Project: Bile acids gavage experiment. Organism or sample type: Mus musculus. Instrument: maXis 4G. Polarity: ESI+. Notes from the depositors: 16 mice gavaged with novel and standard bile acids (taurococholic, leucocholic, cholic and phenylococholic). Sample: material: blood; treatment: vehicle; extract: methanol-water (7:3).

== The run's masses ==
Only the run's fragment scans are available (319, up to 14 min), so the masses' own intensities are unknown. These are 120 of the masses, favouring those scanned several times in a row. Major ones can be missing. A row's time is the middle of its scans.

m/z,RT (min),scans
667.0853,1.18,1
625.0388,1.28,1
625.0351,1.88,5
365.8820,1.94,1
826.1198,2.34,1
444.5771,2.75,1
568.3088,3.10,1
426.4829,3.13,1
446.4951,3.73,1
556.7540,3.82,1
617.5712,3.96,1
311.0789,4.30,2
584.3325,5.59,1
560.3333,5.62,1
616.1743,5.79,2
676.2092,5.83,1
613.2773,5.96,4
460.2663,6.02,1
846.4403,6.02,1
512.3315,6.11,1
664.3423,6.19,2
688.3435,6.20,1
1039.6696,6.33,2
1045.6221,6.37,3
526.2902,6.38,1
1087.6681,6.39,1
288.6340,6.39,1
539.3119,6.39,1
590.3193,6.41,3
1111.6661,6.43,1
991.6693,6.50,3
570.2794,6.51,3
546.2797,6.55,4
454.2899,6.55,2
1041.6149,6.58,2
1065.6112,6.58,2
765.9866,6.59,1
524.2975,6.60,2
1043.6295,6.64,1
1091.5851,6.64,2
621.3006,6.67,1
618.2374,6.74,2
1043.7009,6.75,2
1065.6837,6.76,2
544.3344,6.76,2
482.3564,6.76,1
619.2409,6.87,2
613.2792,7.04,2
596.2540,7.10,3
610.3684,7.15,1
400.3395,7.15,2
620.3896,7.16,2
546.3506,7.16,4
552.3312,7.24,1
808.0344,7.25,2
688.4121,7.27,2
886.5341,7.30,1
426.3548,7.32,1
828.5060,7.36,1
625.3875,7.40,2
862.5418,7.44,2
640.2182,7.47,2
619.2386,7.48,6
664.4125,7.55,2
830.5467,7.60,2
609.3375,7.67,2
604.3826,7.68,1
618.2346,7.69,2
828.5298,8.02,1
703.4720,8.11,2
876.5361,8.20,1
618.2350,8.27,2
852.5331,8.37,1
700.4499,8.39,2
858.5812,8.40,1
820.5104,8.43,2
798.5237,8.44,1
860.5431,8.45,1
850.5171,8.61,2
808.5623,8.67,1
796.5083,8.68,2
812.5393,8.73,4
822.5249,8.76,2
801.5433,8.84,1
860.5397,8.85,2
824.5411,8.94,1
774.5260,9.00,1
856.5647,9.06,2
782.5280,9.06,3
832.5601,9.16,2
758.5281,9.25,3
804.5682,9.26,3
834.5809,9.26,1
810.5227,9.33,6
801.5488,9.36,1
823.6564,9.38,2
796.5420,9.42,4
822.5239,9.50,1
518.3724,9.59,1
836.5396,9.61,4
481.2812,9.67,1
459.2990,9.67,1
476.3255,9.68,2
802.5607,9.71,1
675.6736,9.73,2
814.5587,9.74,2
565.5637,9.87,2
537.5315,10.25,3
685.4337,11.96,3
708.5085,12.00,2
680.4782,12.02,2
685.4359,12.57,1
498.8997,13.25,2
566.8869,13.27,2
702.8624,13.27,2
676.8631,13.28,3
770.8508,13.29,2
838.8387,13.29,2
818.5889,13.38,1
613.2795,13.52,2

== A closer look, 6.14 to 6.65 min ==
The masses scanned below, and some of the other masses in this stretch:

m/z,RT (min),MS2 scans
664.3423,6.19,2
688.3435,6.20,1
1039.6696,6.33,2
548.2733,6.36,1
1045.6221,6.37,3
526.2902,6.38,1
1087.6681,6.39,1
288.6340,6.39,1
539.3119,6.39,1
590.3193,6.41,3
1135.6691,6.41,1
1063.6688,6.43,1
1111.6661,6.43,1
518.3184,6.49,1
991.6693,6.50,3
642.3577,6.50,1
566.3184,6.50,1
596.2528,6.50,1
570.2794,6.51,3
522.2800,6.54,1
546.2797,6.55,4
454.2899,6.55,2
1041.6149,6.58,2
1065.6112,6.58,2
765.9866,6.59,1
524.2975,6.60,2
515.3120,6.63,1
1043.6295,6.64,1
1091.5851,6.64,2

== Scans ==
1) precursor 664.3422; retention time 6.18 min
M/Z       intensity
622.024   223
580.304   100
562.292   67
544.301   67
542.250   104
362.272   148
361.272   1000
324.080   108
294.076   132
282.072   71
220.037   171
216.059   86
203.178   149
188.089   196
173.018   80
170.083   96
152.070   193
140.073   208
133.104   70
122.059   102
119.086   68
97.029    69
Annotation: C31H55NO12P+; most likely C31H54NO12P as [M+H]+. No structure assigned. This scan alone may not settle the call. Estimated probability 0.75.
Possible structures for C31H54NO12P [M+H]+ (probability):
- 0.09 CCCCCC=CCC=CCC=CCC=CCCCC(=O)OC(CO)COP(=O)(O)OCCNCC1(O)OCC(O)C(O)C1O (in silico)
- 0.05 CCCCCC=CCC=CCC=CCC=CCCCC(=O)OCC(O)COP(=O)(O)OCCNCC1(O)OCC(O)C(O)C1O (in silico)
- 0.86 none of these
Assigned peaks:
- m/z 580.304 C30H47NO8P+
- m/z 562.292 C30H45NO7P+
- m/z 362.272 C22H36NO3+
- m/z 361.272 C23H37O3+
- m/z 282.072 C9H17NO7P+
- m/z 220.037 C7H11NO5P+
- m/z 152.070 C8H10NO2+
- m/z 122.059 C7H8NO+
- m/z 119.086 C9H11+
- m/z 97.029 C5H5O2+

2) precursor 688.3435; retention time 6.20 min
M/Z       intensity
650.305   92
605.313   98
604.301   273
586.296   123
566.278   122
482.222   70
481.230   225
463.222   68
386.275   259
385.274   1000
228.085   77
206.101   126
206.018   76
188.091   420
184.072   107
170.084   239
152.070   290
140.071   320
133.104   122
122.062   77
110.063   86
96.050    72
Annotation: [M+H]+ of C33H54NO12P; a weak lead is CCC=CCC=CCC=CCC=CCC=CCC=CCCC(=O)OC(CO)COP(=O)(O)OCCNCC1(O)OCC(O)C(O)C1O or something close to it. Estimated probability 0.50.
Possible structures for C33H54NO12P [M+H]+ (probability):
- 0.37 CCC=CCC=CCC=CCC=CCC=CCC=CCCC(=O)OC(CO)COP(=O)(O)OCCNCC1(O)OCC(O)C(O)C1O
- 0.33 CCC=CCC=CCC=CCC=CCC=CCC=CCCC(=O)OCC(O)COP(=O)(O)OCCNCC1(O)OCC(O)C(O)C1O
- 0.30 none of these
Assigned peaks:
- m/z 188.091 C8H14NO4+
- m/z 152.070 C8H10NO2+
- m/z 140.071 C7H10NO2+

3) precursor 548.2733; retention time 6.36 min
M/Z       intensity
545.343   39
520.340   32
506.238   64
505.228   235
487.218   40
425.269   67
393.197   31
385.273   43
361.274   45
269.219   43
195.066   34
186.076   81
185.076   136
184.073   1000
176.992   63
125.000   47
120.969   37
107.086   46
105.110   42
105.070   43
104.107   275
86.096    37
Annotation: Ion formula probably C27H44NNaO7P+. Estimated probability 0.83. Class: Glycerophospholipids.
Assigned peaks:
- m/z 176.992 C3H7NaO5P+
- m/z 107.086 C8H11+
- m/z 105.070 C8H9+
- m/z 104.107 C5H14NO+

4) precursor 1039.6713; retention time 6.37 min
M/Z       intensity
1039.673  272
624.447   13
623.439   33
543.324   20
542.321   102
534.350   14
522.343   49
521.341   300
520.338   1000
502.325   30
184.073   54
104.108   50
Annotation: Ion formula probably C52H101N2O14P2+. Some main peaks are unassigned, so the spectrum may be mixed.

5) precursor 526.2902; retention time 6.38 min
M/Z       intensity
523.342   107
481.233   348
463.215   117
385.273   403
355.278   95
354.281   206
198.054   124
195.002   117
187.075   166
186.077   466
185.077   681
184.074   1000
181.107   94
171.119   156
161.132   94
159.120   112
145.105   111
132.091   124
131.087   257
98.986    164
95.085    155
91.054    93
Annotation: Ion formula C27H45NO7P+; adduct and structure open. Estimated probability 1.00. Class: Glycerophospholipids.
Assigned peaks:
- m/z 481.233 C25H38O7P+ (loss of C2H7N)
- m/z 354.281 C24H36NO+
- m/z 187.075 C12H11O2+
- m/z 186.077 C8H12NO4+
- m/z 161.132 C12H17+
- m/z 95.085 C7H11+
- m/z 91.054 C7H7+

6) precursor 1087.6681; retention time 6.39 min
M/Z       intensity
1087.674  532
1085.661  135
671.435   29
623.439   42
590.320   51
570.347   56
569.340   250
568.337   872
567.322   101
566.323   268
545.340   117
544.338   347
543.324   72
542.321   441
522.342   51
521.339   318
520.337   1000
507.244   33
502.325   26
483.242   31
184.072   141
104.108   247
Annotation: Ion formula C56H101N2O14P2+; adduct and structure open. This scan alone may not settle the call. Some main peaks are unassigned, so the spectrum may be mixed.

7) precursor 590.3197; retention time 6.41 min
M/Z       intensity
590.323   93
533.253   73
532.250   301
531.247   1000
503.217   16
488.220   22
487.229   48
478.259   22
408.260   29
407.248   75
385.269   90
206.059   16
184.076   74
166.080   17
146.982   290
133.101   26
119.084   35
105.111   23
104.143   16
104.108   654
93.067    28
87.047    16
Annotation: Tentatively the lipid LPC 22:6 (C30H50NO7P, [M+Na]+). Estimated probability 0.62.
Assigned peaks:
- m/z 590.323 C30H50NNaO7P+ precursor
- m/z 531.247 C27H41NaO7P+ (loss of C3H9N)
- m/z 146.982 C2H5NaO4P+
- m/z 104.108 C5H14NO+

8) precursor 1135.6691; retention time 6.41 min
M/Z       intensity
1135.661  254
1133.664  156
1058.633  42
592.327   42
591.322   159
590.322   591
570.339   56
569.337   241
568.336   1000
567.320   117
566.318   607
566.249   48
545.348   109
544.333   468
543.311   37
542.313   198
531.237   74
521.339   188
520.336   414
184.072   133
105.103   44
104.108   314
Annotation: Elutes with scan 7, and together they fit one molecule, C30H50NO7P, as [M+Na]+ there and [2M+H]+ here. So this ion is probably C60H101N2O14P2+.

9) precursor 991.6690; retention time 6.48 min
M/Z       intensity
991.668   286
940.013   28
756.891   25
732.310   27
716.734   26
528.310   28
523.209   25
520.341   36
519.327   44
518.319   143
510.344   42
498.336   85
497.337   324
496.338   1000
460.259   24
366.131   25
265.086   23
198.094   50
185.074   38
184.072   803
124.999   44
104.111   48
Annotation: Ion formula C48H101N2O14P2+; adduct and structure open. Estimated probability 0.98.
Assigned peaks:
- m/z 991.668 C48H101N2O14P2+ precursor
- m/z 124.999 C4HN2O3+

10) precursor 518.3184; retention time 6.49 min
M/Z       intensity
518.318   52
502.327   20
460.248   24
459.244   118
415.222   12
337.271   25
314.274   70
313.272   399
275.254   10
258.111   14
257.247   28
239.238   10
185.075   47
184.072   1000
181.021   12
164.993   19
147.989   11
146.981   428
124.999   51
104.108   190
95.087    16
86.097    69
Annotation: Ion formula C24H50NNaO7P+; adduct and structure open. Estimated probability 1.00.
Assigned peaks:
- m/z 518.318 C24H50NNaO7P+ precursor
- m/z 146.981 C2H5NaO4P+
- m/z 104.108 C5H14NO+
- m/z 86.097 C5H12N+

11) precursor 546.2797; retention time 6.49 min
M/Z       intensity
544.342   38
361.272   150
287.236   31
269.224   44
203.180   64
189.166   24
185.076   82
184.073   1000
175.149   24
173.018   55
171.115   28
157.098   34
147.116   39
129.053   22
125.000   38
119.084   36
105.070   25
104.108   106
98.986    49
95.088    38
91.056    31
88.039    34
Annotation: C26H45NO9P+; most likely C26H44NO9P as [M+H]+. No structure assigned. Estimated probability 0.95.
Assigned peaks:
- m/z 361.272 C23H37O3+
- m/z 203.180 C15H23+

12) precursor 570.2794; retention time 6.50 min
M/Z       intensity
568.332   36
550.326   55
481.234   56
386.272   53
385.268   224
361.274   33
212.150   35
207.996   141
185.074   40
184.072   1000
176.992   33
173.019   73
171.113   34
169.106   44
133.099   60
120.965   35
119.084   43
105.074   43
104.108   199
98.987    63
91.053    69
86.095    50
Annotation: C28H45NO9P+; most likely C28H44NO9P as [M+H]+. No structure assigned. Estimated probability 0.90.
Assigned peaks:
- m/z 481.234 C25H38O7P+ (loss of C3H7NO2)
- m/z 104.108 C5H14NO+

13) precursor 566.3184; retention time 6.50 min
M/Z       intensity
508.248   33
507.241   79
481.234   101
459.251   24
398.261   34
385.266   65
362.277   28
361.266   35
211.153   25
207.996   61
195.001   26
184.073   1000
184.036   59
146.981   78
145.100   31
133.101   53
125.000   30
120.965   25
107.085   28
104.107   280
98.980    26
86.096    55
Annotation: Ion formula C28H50NNaO7P+; adduct and structure open. Estimated probability 1.00.
Assigned peaks:
- m/z 481.234 C23H39NaO7P+ (loss of C5H11N)
- m/z 146.981 C2H5NaO4P+
- m/z 133.101 C10H13+
- m/z 104.107 C5H14NO+
- m/z 86.096 C5H12N+

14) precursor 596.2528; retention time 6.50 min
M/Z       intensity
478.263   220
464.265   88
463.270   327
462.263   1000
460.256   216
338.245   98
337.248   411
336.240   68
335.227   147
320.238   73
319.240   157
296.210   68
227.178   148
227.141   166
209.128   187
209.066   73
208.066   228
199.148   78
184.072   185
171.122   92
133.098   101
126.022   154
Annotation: C26H46NO10S2+; most likely C26H45NO10S2 as [M+H]+. No structure assigned. Estimated probability 0.77.
Possible structures for C26H45NO10S2 [M+H]+ (probability):
- 0.32 3-Sulfocholyltaurine, CC(CCC(=O)NCCS(=O)(=O)O)C1CCC2C3C(O)CC4CC(OS(=O)(=O)O)CCC4(C)C3CC(O)C12C
- 0.13 CC(CCC(=O)NCCS(=O)(=O)O)C1CCC2C3C(OS(=O)(=O)O)CC4CC(O)CCC4(C)C3CC(O)C12C
- 0.04 CC(CCC(=O)NCCS(=O)(=O)O)C1CCC2C3C(OS(=O)(=O)O)C(O)C4CC(O)CCC4(C)C3CCC12C
- 0.51 none of these
Assigned peaks:
- m/z 463.270 C23H43O7S+
- m/z 335.227 C17H35O4S+
- m/z 320.238 C23H30N+
- m/z 199.148 C15H19+
- m/z 126.022 C2H8NO3S+

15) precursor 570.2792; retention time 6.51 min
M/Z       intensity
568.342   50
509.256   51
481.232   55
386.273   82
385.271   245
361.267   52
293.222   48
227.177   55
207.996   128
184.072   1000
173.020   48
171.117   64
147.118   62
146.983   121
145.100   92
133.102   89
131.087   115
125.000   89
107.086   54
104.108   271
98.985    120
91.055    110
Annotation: C28H45NO9P+; most likely C28H44NO9P as [M+H]+. No structure assigned. Estimated probability 0.91. Class: Glycerophospholipids.
Assigned peaks:
- m/z 171.117 C13H15+
- m/z 147.118 C11H15+
- m/z 145.100 C11H13+
- m/z 133.102 C10H13+
- m/z 131.087 C10H11+
- m/z 125.000 C2H6O4P+
- m/z 107.086 C8H11+
- m/z 104.108 C5H14NO+
- m/z 98.985 H4O4P+
- m/z 91.055 C7H7+

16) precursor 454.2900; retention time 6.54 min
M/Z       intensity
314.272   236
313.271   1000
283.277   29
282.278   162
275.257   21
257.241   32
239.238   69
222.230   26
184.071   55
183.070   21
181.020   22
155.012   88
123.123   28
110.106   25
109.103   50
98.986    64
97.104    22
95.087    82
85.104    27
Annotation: Ion formula C21H45NO7P+; adduct and structure open.

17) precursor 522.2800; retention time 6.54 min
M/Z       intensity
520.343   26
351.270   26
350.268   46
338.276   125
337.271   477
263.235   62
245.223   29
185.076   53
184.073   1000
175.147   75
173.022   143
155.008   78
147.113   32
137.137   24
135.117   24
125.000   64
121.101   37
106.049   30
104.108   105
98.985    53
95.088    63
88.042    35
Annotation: Tentatively the lipid LPS 18:2 (C24H44NO9P, [M+H]+). Estimated probability 0.64.
Assigned peaks:
- m/z 350.268 C21H36NO3+
- m/z 175.147 C13H19+
- m/z 173.022 C3H10O6P+
- m/z 125.000 C2H6O4P+
- m/z 104.108 C5H14NO+
- m/z 98.985 H4O4P+

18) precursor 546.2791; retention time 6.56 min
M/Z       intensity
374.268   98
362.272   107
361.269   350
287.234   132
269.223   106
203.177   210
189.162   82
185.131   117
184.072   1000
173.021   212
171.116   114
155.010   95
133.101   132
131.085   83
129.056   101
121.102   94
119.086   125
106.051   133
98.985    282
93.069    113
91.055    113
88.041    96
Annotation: Ion formula C26H45NO9P+; adduct and structure open.

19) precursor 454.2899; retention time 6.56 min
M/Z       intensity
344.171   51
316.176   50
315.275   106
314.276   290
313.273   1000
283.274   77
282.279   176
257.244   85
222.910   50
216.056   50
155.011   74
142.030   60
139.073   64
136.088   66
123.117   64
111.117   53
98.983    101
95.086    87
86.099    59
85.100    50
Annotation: Fragments are those of a lysophosphatidylethanolamine. Mass fits LPE 16:0, C21H44NO7P, as [M+H]+. Branching and the place of the chain on the backbone are not determined.
Assigned peaks:
- m/z 313.273 C19H37O3+
- m/z 282.279 C18H36NO+
- m/z 155.011 C3H8O5P+
- m/z 123.117 C9H15+
- m/z 111.117 C8H15+
- m/z 98.983 H4O4P+
- m/z 95.086 C7H11+
- m/z 85.100 C6H13+

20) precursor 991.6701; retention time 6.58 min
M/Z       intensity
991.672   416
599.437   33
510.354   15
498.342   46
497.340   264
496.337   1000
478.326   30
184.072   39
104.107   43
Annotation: Ion formula probably C48H101N2O14P2+. Estimated probability 0.62.
Assigned peaks:
- m/z 991.672 C48H101N2O14P2+ precursor
- m/z 104.107 C5H14NO+

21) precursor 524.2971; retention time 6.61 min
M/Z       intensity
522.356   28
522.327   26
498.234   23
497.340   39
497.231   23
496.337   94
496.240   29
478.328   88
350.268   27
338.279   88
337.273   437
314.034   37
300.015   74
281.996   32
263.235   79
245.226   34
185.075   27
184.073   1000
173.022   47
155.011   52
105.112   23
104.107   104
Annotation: Tentatively the lipid LPS 18:1 (C24H46NO9P, [M+H]+). Estimated probability 0.58.
Assigned peaks:
- m/z 337.273 C21H37O3+
- m/z 263.235 C18H31O+
- m/z 173.022 C3H10O6P+
- m/z 155.011 C3H8O5P+
- m/z 104.107 C5H14NO+

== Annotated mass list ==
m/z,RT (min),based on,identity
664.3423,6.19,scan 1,probably C31H54NO12P [M+H]+
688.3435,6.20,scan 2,"tentatively CCC=CCC=CCC=CCC=CCC=CCC=CCCC(=O)OC(CO)COP(=O)(O)OCCNCC1(O)OCC(O)C(O)C1O or an isomer, C33H54NO12P [M+H]+"
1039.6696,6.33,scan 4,tentatively C52H101N2O14P2+ (the spectrum may be mixed)
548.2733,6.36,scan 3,tentatively C27H44NNaO7P+
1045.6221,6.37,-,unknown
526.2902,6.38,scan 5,C27H45NO7P+
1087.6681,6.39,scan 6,probably C56H101N2O14P2+ (the spectrum may be mixed)
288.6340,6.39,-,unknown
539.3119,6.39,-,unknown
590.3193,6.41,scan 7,"tentatively LPC 22:6, C30H50NO7P [M+Na]+"
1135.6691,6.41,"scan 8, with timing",probably [2M+H]+ of the molecule that gives 590.3193 (tentatively LPC 22:6)
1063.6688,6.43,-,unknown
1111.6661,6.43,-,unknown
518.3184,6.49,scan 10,C24H50NNaO7P+
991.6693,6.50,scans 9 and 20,C48H101N2O14P2+
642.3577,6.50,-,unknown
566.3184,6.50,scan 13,C28H50NNaO7P+
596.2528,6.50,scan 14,probably C26H45NO10S2 [M+H]+
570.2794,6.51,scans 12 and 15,probably C28H44NO9P [M+H]+
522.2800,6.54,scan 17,"tentatively LPS 18:2, C24H44NO9P [M+H]+"
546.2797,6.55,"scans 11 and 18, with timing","probably C26H44NO9P [M+H]+, though it may just be [M+Na]+ of the molecule that gives 524.2975 (tentatively LPS 18:1)"
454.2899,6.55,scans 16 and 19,"LPE 16:0, C21H44NO7P [M+H]+"
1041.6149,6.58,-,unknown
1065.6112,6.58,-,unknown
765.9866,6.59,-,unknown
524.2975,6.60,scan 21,"tentatively LPS 18:1, C24H46NO9P [M+H]+"
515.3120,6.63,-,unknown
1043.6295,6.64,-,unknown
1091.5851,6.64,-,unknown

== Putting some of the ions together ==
- At 6.41 min, 2 masses probably come from one molecule, tentatively LPC 22:6 (C30H50NO7P): 590.3193 [M+Na]+ and 1135.6691 [2M+H]+.